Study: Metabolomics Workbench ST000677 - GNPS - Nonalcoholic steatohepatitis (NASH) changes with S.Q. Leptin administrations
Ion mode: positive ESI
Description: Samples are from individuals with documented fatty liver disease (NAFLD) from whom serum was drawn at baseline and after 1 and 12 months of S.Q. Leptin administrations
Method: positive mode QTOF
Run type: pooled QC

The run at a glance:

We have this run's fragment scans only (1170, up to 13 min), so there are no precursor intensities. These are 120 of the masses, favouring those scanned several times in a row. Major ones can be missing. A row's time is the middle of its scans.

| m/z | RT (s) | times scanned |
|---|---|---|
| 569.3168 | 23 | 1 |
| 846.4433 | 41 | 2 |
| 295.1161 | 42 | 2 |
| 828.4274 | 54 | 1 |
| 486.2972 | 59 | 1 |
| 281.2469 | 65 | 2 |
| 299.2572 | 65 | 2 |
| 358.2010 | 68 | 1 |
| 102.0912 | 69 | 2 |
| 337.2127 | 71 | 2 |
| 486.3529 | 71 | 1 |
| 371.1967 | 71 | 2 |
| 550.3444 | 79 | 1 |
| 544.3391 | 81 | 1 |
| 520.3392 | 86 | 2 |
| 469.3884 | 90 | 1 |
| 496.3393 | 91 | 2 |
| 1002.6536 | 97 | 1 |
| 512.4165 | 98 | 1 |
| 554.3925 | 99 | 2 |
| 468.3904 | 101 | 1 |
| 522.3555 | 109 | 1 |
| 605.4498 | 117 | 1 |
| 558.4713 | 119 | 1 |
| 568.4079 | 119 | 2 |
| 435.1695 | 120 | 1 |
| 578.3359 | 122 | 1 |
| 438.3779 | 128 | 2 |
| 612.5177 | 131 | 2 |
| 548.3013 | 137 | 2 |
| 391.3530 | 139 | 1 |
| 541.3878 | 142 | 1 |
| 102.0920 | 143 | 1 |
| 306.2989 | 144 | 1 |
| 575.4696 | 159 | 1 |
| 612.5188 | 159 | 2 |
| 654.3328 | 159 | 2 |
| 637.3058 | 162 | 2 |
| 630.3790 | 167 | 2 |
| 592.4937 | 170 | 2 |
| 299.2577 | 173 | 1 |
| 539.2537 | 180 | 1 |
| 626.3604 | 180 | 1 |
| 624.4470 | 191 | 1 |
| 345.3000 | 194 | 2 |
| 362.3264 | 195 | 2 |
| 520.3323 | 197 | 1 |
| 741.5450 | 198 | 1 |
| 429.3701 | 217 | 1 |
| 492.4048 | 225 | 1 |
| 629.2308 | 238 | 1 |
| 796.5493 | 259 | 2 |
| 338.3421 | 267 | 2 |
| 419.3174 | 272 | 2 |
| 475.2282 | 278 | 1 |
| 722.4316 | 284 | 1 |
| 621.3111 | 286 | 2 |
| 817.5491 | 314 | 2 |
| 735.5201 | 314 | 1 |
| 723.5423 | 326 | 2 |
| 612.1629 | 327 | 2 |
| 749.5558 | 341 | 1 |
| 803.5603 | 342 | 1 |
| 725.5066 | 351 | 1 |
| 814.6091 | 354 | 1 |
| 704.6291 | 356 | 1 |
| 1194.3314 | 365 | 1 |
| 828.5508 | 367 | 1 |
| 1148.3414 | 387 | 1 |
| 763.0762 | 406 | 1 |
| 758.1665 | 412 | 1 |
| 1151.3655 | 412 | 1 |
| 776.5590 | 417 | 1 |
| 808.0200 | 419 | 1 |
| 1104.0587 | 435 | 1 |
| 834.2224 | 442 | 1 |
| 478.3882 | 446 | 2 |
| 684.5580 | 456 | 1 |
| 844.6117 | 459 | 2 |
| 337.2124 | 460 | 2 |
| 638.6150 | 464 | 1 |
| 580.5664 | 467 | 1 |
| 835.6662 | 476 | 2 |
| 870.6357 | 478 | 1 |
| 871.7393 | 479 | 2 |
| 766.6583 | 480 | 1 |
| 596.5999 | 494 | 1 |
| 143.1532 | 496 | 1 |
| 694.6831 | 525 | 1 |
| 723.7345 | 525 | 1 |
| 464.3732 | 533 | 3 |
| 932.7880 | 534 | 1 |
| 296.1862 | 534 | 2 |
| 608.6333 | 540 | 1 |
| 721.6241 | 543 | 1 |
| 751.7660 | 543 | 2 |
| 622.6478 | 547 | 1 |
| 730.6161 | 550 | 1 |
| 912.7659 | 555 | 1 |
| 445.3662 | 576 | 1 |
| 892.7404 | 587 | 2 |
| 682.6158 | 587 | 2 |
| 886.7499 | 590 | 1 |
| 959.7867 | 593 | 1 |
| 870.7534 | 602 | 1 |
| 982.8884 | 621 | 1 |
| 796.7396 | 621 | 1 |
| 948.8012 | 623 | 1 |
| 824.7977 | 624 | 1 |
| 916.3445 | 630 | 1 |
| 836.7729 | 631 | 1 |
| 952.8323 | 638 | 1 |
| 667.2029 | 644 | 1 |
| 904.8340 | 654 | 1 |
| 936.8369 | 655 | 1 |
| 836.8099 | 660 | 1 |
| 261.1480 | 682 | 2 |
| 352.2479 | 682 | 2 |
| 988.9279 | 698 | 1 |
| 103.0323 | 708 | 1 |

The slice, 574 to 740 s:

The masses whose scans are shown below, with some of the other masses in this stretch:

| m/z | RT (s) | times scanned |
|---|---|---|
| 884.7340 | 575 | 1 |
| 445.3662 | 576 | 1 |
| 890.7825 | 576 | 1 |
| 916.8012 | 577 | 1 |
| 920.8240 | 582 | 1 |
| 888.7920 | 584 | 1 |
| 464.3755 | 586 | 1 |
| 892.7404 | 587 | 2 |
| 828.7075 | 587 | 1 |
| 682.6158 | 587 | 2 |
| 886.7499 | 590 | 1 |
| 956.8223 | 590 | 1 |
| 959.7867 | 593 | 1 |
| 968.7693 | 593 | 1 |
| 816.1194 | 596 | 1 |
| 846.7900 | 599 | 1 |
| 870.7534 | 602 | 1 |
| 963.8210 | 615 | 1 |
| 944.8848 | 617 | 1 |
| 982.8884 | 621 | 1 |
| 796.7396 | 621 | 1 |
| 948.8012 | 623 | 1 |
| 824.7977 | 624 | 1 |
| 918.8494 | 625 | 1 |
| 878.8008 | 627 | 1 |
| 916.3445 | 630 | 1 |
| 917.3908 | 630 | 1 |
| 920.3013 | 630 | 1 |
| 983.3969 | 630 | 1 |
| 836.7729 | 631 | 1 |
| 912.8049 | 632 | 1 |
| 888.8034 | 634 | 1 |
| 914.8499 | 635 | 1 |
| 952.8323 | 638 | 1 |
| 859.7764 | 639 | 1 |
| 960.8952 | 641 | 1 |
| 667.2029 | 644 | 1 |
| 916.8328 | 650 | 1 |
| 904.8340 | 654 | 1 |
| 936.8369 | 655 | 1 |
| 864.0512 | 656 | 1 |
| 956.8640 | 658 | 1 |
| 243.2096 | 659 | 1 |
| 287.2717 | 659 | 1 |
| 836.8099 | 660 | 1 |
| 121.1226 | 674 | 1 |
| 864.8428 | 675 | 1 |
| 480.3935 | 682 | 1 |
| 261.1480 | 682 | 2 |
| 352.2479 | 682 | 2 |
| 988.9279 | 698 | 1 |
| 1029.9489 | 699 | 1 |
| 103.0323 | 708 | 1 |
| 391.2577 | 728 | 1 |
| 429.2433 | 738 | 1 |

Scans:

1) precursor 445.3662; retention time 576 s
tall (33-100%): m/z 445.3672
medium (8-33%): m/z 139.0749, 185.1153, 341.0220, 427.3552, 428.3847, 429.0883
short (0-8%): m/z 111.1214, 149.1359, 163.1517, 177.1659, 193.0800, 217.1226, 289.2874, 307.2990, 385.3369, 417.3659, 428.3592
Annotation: Precursor loses H2O to 427.3552. Formula: undetermined. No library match.

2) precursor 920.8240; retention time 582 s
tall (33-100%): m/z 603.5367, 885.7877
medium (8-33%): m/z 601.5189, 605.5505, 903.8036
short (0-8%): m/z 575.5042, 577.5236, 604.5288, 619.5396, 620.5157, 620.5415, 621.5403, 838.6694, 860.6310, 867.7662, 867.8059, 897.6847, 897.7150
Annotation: Tentative composition C57H110NO7+.
Peak assignments: 575.5042 C37H67O4+ | 603.5367 C39H71O4+ | 605.5505 C39H73O4+ | 885.7877 C57H105O6+ | 903.8036 C57H107O7+

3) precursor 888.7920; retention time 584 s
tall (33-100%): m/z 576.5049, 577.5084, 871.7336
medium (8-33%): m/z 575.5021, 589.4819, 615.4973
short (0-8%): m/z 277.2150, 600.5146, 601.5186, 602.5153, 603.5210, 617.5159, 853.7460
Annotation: The ion is C56H104NO6+. Likely class: Glycerolipids. The selected precursor is its M+2 isotope peak.

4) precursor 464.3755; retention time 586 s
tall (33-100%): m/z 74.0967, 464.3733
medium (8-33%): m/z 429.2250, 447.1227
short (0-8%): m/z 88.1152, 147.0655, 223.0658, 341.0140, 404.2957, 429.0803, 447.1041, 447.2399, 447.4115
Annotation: Tentative composition C28H50NO4+. A better scan would help confirm this.
Peak assignments: 74.0967 C4H12N+ | 147.0655 C6H11O4+ | 464.3733 C28H50NO4+ precursor

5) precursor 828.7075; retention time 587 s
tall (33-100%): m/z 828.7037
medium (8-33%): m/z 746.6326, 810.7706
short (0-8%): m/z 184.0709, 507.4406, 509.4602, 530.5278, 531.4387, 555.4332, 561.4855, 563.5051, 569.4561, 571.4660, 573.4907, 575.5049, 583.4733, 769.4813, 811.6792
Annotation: Tentative composition C52H94NO6+.
Peak assignments: 507.4406 C32H59O4+ | 509.4602 C35H59NO+• | 530.5278 C36H68NO+ | 531.4387 C34H59O4+ | 561.4855 C36H65O4+ | 569.4561 C37H61O4+ | 573.4907 C37H65O4+ | 575.5049 C37H67O4+ | 583.4733 C38H63O4+ | 746.6326 C46H84NO6+ | 811.6792 C52H91O6+ | 828.7037 C52H94NO6+ precursor

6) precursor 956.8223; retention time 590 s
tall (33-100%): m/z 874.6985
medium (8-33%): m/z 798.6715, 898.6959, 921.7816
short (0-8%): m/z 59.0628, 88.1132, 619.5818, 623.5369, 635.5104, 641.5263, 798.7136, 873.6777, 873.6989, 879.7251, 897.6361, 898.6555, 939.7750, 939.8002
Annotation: Tentative composition C60H110NO7+. A better scan would help confirm this.

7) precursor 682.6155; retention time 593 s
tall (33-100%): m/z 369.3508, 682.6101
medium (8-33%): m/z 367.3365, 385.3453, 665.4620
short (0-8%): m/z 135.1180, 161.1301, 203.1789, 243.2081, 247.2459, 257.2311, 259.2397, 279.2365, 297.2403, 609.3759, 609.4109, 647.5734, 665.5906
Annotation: Probably CE 18:2;O, C45H76O3, as [M+NH4]+. A better scan would help confirm this.
Peak assignments: 367.3365 C27H43+ | 369.3508 C27H45+ | 385.3453 C27H45O+ | 647.5734 C45H75O2+ | 682.6101 C45H80NO3+ precursor

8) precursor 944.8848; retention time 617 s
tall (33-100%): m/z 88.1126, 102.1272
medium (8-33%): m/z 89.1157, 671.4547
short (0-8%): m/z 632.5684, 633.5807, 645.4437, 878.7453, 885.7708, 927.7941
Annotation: Low-mass fragments fit 102.1272 C6H16N+, 88.1126 C5H14N+. Formula: undetermined. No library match.

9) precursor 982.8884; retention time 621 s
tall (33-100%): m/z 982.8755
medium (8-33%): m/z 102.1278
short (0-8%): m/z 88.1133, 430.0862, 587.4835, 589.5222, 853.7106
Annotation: Tentative composition C63H116NO6+.

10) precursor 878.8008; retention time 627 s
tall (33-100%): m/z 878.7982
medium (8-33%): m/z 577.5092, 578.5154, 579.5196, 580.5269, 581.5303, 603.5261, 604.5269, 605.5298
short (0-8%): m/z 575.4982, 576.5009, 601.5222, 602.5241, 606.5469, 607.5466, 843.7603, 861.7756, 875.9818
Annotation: Precursor loses NH3 to 861.7756. Formula: undetermined. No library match. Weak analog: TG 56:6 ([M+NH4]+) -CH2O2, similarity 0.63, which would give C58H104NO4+.

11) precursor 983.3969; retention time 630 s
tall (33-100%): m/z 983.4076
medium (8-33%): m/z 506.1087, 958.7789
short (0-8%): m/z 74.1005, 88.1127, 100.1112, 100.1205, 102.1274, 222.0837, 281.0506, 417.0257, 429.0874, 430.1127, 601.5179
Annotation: Low-mass fragments fit 102.1274 C6H16N+, 100.1112 C6H14N+, 88.1127 C5H14N+. Formula: undetermined. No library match.

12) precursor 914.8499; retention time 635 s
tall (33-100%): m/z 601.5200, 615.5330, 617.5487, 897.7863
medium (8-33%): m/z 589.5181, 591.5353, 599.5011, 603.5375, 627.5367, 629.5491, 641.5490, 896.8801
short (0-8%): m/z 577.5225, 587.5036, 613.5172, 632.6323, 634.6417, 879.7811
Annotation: Formula: undetermined. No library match. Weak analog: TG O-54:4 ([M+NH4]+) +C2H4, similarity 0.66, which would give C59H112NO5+.

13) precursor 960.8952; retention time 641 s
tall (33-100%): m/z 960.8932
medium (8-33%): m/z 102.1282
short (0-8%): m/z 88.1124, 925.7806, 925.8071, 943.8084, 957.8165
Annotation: Tentative composition C61H118NO6+. Likely class: Glycerolipids.

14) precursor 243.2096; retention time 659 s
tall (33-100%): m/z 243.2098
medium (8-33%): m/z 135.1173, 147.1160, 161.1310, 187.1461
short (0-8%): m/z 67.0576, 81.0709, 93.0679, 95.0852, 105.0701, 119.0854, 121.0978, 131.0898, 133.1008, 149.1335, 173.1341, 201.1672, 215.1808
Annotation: Tentative composition C18H27+. A better scan would help confirm this.

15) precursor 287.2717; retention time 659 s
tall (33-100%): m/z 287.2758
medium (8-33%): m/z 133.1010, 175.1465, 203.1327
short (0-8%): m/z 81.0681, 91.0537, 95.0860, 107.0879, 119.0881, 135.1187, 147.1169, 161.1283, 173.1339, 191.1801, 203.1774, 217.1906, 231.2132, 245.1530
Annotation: Low-mass fragments fit 147.1169 C11H15+, 133.1010 C10H13+, 95.0860 C7H11+, 91.0537 C7H7+. Often a marker: 91.0537 (benzyl or tropylium); isomers are possible. Formula: undetermined. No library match.

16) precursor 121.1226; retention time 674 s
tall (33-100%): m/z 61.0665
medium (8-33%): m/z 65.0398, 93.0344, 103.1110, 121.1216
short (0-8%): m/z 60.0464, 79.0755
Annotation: Tentative composition C6H17O2+.

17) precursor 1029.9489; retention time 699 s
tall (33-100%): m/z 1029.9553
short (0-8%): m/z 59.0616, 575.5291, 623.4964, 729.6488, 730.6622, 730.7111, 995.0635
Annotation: Tentative composition C65H125N2O6+. This ion alone may not settle the call.

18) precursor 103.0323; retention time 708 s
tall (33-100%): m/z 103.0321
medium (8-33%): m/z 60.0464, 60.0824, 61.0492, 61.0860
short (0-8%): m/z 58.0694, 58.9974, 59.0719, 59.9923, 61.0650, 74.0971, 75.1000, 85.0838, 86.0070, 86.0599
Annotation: Formula: undetermined. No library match.

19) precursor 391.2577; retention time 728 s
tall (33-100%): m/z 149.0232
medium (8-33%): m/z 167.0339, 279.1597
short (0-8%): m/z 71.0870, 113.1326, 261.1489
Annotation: Formula candidates: C22H35N2O4+ 0.23. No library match.

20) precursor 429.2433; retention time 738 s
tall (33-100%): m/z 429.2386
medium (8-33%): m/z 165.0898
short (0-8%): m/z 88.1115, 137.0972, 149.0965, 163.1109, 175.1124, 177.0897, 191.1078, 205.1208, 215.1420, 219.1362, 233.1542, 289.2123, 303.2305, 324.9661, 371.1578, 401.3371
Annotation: Low-mass fragments fit 149.0965 C10H13O+, 88.1115 C5H14N+. Formula: undetermined. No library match.

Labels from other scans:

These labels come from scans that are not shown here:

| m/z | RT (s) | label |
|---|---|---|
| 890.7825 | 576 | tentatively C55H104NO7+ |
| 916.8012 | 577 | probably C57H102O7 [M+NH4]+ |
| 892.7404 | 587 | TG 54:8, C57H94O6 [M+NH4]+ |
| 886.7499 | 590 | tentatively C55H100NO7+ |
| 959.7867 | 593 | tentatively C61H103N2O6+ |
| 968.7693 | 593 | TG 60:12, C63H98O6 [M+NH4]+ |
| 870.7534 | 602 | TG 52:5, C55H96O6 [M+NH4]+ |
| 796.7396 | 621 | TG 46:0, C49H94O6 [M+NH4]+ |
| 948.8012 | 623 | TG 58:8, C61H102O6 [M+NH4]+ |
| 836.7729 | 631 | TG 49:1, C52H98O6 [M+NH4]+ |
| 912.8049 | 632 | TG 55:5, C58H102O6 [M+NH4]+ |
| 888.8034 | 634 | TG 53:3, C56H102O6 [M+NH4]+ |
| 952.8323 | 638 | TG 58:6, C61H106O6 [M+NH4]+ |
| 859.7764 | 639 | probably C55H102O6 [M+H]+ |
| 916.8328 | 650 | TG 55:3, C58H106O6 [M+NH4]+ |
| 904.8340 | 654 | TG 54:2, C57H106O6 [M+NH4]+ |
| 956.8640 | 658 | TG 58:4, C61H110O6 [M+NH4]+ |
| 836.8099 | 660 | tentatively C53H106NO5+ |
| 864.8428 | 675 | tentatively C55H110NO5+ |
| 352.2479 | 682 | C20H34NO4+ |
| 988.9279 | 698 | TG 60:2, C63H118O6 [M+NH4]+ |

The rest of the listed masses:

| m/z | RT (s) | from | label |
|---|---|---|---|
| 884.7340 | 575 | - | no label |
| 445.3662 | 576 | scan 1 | no label |
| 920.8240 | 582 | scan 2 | tentatively C57H110NO7+ |
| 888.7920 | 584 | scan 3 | perhaps an isotope peak of C56H104NO6+ |
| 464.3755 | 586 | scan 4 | tentatively C28H50NO4+ |
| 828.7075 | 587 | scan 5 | tentatively C52H94NO6+ |
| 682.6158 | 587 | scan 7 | likely CE 18:2;O, C45H76O3 [M+NH4]+ |
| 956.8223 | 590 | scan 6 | tentatively C60H110NO7+ |
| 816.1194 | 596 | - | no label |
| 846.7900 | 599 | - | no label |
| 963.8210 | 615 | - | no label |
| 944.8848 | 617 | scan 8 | no label |
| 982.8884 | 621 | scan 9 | tentatively C63H116NO6+ |
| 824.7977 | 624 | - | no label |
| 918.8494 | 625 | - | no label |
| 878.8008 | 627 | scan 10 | no label |
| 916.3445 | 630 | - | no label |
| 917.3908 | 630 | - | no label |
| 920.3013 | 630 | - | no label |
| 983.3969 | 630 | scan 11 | no label |
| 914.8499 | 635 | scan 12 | no label |
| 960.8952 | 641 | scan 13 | tentatively C61H118NO6+ |
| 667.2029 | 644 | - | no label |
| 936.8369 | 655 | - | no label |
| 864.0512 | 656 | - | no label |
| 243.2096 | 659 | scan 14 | tentatively C18H27+ |
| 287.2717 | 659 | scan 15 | no label |
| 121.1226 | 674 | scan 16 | tentatively C6H17O2+ |
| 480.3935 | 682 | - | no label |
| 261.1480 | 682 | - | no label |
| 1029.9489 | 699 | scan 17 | tentatively C65H125N2O6+ |
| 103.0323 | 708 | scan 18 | no label |
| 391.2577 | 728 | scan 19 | no label |
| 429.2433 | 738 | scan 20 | no label |